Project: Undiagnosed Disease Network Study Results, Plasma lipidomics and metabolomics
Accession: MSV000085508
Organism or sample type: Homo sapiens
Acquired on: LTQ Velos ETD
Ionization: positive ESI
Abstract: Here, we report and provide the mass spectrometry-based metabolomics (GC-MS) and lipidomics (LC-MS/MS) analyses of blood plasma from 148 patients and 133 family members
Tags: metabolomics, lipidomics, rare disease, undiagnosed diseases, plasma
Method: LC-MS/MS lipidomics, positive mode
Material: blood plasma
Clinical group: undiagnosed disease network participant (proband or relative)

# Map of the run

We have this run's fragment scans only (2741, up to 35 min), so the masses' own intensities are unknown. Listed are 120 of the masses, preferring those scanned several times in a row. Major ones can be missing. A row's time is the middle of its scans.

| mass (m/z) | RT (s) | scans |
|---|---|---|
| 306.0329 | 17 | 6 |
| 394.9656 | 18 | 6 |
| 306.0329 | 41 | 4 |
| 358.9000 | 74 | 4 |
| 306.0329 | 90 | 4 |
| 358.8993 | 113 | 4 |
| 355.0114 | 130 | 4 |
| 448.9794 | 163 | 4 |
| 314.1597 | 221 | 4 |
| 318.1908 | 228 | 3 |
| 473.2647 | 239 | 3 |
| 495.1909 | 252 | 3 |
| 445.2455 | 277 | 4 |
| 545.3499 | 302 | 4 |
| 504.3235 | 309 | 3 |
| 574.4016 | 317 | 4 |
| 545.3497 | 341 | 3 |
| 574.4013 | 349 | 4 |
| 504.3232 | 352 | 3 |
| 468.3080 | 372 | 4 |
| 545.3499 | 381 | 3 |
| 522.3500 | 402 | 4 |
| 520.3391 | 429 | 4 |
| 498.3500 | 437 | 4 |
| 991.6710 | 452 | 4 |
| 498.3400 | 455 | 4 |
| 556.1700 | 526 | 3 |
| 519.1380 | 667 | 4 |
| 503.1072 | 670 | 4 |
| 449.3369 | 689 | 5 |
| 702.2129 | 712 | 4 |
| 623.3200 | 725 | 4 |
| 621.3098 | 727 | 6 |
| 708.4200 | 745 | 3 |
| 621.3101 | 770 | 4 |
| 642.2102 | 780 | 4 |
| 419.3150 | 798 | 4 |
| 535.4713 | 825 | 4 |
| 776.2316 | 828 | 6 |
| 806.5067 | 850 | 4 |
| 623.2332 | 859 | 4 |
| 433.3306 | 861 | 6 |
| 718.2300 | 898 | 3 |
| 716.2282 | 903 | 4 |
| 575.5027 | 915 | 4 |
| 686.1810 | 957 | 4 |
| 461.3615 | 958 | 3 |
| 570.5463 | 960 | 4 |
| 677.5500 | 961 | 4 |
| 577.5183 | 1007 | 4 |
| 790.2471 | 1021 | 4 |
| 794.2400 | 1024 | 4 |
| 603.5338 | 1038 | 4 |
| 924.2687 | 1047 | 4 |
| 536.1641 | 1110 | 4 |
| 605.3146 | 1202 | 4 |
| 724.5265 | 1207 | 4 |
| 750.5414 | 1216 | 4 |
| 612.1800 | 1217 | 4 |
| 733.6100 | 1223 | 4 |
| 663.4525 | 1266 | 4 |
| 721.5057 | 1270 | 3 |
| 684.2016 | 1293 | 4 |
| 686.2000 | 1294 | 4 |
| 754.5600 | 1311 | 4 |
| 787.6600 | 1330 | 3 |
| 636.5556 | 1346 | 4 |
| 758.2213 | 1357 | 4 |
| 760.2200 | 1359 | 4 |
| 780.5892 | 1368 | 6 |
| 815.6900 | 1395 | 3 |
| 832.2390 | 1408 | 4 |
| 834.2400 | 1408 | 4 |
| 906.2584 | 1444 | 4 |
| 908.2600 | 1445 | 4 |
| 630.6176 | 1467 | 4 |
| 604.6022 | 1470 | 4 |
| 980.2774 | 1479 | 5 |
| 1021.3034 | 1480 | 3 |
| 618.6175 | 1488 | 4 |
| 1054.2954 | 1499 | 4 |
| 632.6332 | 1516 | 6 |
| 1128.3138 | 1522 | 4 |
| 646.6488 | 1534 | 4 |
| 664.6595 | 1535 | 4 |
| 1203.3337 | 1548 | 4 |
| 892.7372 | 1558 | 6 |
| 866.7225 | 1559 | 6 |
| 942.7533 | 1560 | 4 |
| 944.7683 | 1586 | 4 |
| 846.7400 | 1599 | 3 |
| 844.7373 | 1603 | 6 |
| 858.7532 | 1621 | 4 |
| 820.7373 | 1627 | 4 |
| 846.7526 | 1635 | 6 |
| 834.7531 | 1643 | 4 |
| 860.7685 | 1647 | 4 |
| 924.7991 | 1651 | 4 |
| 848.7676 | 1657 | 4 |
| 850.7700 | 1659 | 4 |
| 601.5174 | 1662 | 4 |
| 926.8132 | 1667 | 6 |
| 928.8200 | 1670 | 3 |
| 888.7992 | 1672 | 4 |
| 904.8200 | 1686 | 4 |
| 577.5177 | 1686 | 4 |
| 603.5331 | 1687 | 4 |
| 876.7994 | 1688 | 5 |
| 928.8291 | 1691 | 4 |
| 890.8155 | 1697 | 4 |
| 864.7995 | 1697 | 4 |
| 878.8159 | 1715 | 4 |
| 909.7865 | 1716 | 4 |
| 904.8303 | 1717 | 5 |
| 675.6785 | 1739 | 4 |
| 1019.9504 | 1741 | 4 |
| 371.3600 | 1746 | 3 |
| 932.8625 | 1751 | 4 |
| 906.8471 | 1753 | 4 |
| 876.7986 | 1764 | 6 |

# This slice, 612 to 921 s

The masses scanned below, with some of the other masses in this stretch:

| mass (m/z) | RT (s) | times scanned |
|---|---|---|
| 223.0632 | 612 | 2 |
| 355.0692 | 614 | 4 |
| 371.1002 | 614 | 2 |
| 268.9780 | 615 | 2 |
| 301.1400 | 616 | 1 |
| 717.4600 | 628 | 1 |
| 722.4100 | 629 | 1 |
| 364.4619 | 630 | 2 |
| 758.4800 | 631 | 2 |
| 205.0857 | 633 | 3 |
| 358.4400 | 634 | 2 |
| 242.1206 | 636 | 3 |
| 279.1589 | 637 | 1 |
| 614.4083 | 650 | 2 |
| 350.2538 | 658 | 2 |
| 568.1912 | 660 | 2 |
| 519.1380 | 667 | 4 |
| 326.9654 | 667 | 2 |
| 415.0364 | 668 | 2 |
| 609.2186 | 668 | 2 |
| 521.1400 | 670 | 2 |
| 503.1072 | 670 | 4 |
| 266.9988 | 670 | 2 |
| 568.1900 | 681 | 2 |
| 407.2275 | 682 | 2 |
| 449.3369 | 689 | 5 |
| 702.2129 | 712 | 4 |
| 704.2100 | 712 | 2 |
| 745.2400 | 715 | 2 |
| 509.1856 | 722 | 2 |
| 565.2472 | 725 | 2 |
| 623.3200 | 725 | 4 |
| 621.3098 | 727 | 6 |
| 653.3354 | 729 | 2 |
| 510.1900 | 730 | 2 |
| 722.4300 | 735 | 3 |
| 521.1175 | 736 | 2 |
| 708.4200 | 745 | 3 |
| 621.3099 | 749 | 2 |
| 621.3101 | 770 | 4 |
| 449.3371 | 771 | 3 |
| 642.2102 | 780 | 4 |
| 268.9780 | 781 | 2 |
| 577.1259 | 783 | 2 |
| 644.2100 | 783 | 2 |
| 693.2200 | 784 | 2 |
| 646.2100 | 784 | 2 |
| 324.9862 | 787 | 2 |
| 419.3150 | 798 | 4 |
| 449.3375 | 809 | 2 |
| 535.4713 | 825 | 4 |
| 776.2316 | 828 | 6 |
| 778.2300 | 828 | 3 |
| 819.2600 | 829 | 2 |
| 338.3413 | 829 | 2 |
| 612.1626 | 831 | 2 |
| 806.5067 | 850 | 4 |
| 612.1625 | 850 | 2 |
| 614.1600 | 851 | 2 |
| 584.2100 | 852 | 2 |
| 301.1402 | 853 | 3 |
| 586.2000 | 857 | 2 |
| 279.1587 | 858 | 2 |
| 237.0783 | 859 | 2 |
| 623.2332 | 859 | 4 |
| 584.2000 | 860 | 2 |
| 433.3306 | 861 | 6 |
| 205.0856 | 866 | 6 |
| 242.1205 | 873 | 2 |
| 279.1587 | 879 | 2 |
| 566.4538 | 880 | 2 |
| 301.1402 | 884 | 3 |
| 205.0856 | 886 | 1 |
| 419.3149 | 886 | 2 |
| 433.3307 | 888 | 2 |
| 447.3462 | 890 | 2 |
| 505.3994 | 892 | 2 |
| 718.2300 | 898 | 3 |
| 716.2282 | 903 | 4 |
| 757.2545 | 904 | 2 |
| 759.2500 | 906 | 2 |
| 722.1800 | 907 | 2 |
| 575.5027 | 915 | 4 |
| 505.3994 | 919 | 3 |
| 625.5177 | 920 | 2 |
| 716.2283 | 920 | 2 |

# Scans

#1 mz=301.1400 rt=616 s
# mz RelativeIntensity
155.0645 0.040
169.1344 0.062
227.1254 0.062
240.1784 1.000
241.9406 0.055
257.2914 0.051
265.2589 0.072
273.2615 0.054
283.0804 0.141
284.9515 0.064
Composition C16H22NaO4+; not identified further. Another ion of the same compound would help confirm this. Much of the strong signal is not assigned to this ion.

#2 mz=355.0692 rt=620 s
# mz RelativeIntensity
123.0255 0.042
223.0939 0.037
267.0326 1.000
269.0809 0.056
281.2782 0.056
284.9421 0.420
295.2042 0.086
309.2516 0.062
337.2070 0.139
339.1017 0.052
Reads as siloxane background ion. This scan alone may not settle the call. Estimated probability 0.93.

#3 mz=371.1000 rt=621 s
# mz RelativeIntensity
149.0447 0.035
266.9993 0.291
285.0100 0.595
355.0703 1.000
Reads as siloxane background ion. This scan alone may not settle the call. Estimated probability 0.93.

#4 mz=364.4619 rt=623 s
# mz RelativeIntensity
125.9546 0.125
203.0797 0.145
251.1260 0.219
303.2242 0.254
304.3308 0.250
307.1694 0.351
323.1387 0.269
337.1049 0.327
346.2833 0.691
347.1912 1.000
No formula scored well. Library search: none.

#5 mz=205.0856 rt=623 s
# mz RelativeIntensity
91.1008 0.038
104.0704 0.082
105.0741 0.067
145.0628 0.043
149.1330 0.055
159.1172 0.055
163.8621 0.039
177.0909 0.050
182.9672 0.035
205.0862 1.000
Best ion formula, uncertain: C12H13O3+. This scan alone may not settle the call.

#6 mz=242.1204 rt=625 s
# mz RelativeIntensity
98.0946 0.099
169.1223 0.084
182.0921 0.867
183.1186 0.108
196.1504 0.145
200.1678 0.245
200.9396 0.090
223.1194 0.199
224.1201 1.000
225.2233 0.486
Best ion formula, uncertain: C12H20NO2S+. This scan alone may not settle the call. Much of the strong signal is not assigned to this ion.

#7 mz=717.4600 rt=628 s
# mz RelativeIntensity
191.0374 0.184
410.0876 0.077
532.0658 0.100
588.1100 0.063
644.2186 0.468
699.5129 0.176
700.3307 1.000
Best ion formula, uncertain: C42H61N4O6+. This scan alone may not settle the call. Much of the strong signal is not assigned to this ion.

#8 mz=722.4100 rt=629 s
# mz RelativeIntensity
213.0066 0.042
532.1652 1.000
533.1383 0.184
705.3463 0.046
Best ion formula, uncertain: C42H57N3NaO6+. This scan alone may not settle the call. Much of the strong signal is not assigned to this ion.

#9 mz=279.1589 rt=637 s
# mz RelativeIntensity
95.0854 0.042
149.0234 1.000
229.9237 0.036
C16H23O4+; most likely C16H22O4 as [M+H]+. No structure assigned. Estimated probability 0.91.
Annotated peaks: 149.0234 = C8H5O3+ (loss of C8H18O); 95.0854 = C7H11+ (loss of C9H12O4)

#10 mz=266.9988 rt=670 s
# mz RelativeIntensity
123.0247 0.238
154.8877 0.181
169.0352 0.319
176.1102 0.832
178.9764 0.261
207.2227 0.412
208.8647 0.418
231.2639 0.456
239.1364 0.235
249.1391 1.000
No formula scored well. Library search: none.

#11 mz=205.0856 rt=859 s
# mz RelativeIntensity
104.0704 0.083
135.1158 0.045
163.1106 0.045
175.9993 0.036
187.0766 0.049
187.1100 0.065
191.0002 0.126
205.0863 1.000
Best ion formula, uncertain: C12H13O3+. This scan alone may not settle the call.

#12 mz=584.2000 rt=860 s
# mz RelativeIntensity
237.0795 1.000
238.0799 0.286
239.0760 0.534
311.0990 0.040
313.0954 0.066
Best ion formula, uncertain: C26H34NO14+. Estimated probability 0.76.
Annotated peaks: 239.0760 = C8H15O8+; 237.0795 = C15H11NO2+•

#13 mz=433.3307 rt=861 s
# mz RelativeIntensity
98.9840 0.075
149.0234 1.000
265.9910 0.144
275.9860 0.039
C27H45O4+; most likely C27H44O4 as [M+H]+. No structure assigned. Estimated probability 0.77.
Annotated peaks: 149.0234 = C8H5O3+
Ranked candidates for C27H44O4 [M+H]+: 0.10 2-O-decyl 1-O-nonyl benzene-1,2-dicarboxylate, CCCCCCCCCCOC(=O)c1ccccc1C(=O)OCCCCCCCCC; 0.90 not listed

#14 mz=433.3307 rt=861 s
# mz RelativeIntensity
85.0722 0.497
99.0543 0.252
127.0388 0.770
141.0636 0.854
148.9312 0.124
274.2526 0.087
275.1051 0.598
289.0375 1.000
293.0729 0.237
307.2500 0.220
Best ion formula, uncertain: C27H45O4+. This scan alone may not settle the call. Much of the strong signal is not assigned to this ion.

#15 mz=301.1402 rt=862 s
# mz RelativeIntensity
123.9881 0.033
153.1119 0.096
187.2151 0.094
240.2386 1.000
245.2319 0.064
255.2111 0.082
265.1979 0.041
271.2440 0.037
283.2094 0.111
Best ion formula, uncertain: C16H22NaO4+. This scan alone may not settle the call. Much of the strong signal is not assigned to this ion.

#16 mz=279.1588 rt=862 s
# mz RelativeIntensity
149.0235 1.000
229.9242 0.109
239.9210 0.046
C16H23O4+; most likely C16H22O4 as [M+H]+. No structure assigned. Estimated probability 0.92.
Annotated peaks: 149.0235 = C8H5O3+ (loss of C8H18O)

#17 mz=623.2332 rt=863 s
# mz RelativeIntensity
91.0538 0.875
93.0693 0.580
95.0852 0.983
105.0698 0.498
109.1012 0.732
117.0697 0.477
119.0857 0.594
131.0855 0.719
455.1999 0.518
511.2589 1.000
Fragments with one fitting formula: 131.0855 C10H11+, 119.0857 C9H11+, 117.0697 C9H9+, 109.1012 C8H13+, 105.0698 C8H9+, 95.0852 C7H11+, 93.0693 C7H9+, 91.0538 C7H7+. Commonly read as 91.0538 (benzyl or tropylium), though other structures fit. No formula scored well. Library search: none.

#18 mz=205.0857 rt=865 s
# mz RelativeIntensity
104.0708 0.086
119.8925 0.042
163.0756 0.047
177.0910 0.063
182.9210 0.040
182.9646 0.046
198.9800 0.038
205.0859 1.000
Best ion formula, uncertain: C12H13O3+.

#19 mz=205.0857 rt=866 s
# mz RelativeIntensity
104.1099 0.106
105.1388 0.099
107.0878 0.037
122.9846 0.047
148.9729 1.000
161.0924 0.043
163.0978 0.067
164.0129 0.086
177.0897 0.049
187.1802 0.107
Best ion formula, uncertain: C12H13O3+. This scan alone may not settle the call. Much of the strong signal is not assigned to this ion.

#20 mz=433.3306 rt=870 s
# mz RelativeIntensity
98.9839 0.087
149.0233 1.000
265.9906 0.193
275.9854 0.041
C27H45O4+; most likely C27H44O4 as [M+H]+. No structure assigned. Estimated probability 0.77. Likely class: Benzene and substituted derivatives.
Annotated peaks: 149.0233 = C8H5O3+
Ranked candidates for C27H44O4 [M+H]+: 0.10 2-O-decyl 1-O-nonyl benzene-1,2-dicarboxylate, CCCCCCCCCCOC(=O)c1ccccc1C(=O)OCCCCCCCCC; 0.90 not listed

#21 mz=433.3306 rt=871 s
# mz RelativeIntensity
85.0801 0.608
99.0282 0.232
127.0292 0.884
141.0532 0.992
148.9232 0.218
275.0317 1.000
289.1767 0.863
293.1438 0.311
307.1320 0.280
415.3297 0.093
Composition C27H45O4+; not identified further. This scan alone may not settle the call. Much of the strong signal is not assigned to this ion.

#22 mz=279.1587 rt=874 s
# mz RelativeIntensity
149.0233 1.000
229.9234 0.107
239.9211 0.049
C16H23O4+; most likely C16H22O4 as [M+H]+. No structure assigned. Estimated probability 0.92.
Annotated peaks: 149.0233 = C8H5O3+ (loss of C8H18O)

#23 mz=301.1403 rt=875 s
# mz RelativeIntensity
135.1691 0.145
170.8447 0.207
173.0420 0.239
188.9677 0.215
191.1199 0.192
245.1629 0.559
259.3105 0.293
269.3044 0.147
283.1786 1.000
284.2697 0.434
Composition C16H22NaO4+; not identified further. Another ion of the same compound would help confirm this.

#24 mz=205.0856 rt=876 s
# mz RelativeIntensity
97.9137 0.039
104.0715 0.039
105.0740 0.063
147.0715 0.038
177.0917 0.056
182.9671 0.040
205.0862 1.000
Best ion formula, uncertain: C12H13O3+. This scan alone may not settle the call.

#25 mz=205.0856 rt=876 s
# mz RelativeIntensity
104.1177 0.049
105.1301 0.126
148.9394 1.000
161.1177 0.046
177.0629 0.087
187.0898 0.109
Best ion formula, uncertain: C12H13O3+. This scan alone may not settle the call. Much of the strong signal is not assigned to this ion.

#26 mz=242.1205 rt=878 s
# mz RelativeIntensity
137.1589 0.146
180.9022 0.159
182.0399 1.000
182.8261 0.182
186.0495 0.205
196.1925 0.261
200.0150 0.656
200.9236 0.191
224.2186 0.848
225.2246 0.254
Best ion formula, uncertain: C12H20NO2S+. Much of the strong signal is not assigned to this ion.

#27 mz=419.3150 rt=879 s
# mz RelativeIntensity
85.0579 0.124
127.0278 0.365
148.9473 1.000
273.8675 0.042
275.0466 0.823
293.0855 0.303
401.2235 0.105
Composition C26H43O4+; not identified further. This scan alone may not settle the call. Much of the strong signal is not assigned to this ion.

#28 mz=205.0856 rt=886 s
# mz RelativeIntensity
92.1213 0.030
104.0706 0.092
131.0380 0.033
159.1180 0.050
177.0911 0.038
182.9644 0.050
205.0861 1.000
Best ion formula, uncertain: C12H13O3+. This scan alone may not settle the call.

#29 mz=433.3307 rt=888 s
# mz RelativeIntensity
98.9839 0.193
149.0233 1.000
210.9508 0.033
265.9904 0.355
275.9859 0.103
C27H45O4+; most likely C27H44O4 as [M+H]+. No structure assigned. Estimated probability 0.74. Likely class: Benzene and substituted derivatives. This scan alone may not settle the call.
Annotated peaks: 149.0233 = C8H5O3+

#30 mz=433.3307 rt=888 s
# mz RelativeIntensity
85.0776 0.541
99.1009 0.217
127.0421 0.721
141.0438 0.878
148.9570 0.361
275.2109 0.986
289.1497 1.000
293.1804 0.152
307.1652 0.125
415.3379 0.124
Best ion formula, uncertain: C27H45O4+. This scan alone may not settle the call. Much of the strong signal is not assigned to this ion.

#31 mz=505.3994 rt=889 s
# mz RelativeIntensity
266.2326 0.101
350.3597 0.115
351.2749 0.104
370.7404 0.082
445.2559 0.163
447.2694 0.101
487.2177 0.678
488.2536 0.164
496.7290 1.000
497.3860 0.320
Best ion formula, uncertain: C30H53N2O4+. This scan alone may not settle the call. Much of the strong signal is not assigned to this ion.

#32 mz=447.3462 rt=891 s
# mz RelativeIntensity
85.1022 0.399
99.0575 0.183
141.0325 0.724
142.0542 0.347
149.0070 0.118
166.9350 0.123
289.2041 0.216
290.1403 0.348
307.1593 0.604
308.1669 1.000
Best ion formula, uncertain: C28H47O4+. This scan alone may not settle the call. Much of the strong signal is not assigned to this ion.

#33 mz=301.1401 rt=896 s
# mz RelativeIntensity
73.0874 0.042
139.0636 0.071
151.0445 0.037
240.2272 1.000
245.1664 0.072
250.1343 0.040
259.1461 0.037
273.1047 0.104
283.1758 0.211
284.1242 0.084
Best ion formula, uncertain: C16H22NaO4+. Another ion of the same compound would help confirm this. Much of the strong signal is not assigned to this ion.

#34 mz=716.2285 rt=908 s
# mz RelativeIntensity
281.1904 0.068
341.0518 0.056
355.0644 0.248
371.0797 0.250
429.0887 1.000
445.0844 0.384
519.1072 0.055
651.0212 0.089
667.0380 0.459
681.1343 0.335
Reads as siloxane background ion. Estimated probability 0.95.

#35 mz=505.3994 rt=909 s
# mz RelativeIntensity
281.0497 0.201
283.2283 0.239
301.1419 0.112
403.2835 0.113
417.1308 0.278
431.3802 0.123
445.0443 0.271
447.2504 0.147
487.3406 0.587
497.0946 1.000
Best ion formula, uncertain: C30H53N2O4+. This scan alone may not settle the call. Much of the strong signal is not assigned to this ion.

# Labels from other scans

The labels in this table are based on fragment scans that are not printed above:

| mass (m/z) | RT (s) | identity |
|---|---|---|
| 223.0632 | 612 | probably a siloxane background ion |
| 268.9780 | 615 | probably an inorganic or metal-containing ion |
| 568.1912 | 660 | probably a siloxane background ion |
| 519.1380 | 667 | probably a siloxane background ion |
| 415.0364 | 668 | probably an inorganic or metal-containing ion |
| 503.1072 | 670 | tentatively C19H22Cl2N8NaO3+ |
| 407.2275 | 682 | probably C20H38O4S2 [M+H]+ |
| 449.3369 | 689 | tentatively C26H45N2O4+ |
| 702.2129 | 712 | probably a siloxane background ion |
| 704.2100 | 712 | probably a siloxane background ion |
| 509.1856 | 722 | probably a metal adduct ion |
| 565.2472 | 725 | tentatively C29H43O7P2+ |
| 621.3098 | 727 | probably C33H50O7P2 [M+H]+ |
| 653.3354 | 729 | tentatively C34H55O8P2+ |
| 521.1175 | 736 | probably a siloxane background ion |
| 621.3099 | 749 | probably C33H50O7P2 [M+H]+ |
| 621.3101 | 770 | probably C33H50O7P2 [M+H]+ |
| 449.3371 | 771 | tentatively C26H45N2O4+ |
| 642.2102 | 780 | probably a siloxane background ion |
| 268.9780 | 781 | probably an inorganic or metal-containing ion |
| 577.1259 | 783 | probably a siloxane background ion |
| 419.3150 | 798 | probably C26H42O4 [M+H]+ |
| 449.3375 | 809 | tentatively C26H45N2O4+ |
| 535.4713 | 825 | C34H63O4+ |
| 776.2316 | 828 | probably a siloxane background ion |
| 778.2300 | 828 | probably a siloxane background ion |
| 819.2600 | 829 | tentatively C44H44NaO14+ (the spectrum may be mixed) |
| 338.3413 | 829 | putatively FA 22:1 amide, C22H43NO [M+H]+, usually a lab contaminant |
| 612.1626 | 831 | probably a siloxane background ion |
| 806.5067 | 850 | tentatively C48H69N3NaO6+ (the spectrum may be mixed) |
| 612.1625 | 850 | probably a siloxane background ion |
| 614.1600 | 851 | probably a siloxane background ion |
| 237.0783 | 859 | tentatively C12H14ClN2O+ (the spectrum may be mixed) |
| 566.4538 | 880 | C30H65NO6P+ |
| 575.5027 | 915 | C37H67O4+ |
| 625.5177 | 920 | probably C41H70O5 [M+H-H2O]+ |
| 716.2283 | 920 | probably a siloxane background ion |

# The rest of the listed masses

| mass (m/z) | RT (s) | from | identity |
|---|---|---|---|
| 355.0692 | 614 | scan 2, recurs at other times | probably a siloxane background ion (perhaps background, or a peak's tail) |
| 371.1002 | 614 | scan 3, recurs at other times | probably a siloxane background ion (perhaps background, or a peak's tail) |
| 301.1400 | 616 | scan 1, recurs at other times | probably C16H22NaO4+ (the spectrum may be mixed) (perhaps background, or a peak's tail) |
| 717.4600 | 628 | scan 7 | tentatively C42H61N4O6+ (the spectrum may be mixed) |
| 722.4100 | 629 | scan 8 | tentatively C42H57N3NaO6+ (the spectrum may be mixed) |
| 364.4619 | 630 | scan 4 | no label |
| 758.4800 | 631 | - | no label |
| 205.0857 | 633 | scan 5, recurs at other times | tentatively C12H13O3+ (perhaps background, or a peak's tail) |
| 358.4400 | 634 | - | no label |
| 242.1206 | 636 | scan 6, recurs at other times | tentatively C12H20NO2S+ (the spectrum may be mixed) (perhaps background, or a peak's tail) |
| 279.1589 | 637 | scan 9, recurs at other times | probably C16H22O4 [M+H]+ (perhaps background, or a peak's tail) |
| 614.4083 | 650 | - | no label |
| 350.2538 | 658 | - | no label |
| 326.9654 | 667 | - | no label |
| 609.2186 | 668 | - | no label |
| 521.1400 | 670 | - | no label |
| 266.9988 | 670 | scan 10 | no label |
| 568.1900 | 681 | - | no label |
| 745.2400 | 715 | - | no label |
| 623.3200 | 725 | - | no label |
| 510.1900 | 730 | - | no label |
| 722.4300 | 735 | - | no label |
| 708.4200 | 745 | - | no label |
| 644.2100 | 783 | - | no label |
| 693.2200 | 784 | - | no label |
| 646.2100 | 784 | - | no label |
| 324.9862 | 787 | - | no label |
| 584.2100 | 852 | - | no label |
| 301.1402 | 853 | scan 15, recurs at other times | tentatively C16H22NaO4+ (the spectrum may be mixed) (perhaps background, or a peak's tail) |
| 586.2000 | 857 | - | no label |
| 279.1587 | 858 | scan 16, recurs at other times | probably C16H22O4 [M+H]+ (perhaps background, or a peak's tail) |
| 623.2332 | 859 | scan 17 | no label |
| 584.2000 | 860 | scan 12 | tentatively C26H34NO14+ |
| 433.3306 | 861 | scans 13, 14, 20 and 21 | probably C27H44O4 [M+H]+ |
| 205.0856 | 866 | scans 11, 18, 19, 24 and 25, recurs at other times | tentatively C12H13O3+ (perhaps background, or a peak's tail) |
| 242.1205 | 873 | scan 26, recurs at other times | tentatively C12H20NO2S+ (the spectrum may be mixed) (perhaps background, or a peak's tail) |
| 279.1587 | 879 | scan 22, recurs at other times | probably C16H22O4 [M+H]+ (perhaps background, or a peak's tail) |
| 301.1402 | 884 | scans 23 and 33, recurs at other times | probably C16H22NaO4+ (perhaps background, or a peak's tail) |
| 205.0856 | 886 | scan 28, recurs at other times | tentatively C12H13O3+ (perhaps background, or a peak's tail) |
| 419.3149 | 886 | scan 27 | probably C26H43O4+ (the spectrum may be mixed) |
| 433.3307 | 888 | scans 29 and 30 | probably C27H44O4 [M+H]+ |
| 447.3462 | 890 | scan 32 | tentatively C28H47O4+ (the spectrum may be mixed) |
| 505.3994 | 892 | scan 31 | tentatively C30H53N2O4+ (the spectrum may be mixed) |
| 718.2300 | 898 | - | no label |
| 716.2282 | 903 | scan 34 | probably a siloxane background ion |
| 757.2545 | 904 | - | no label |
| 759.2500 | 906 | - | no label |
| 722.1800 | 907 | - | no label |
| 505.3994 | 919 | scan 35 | tentatively C30H53N2O4+ (the spectrum may be mixed) |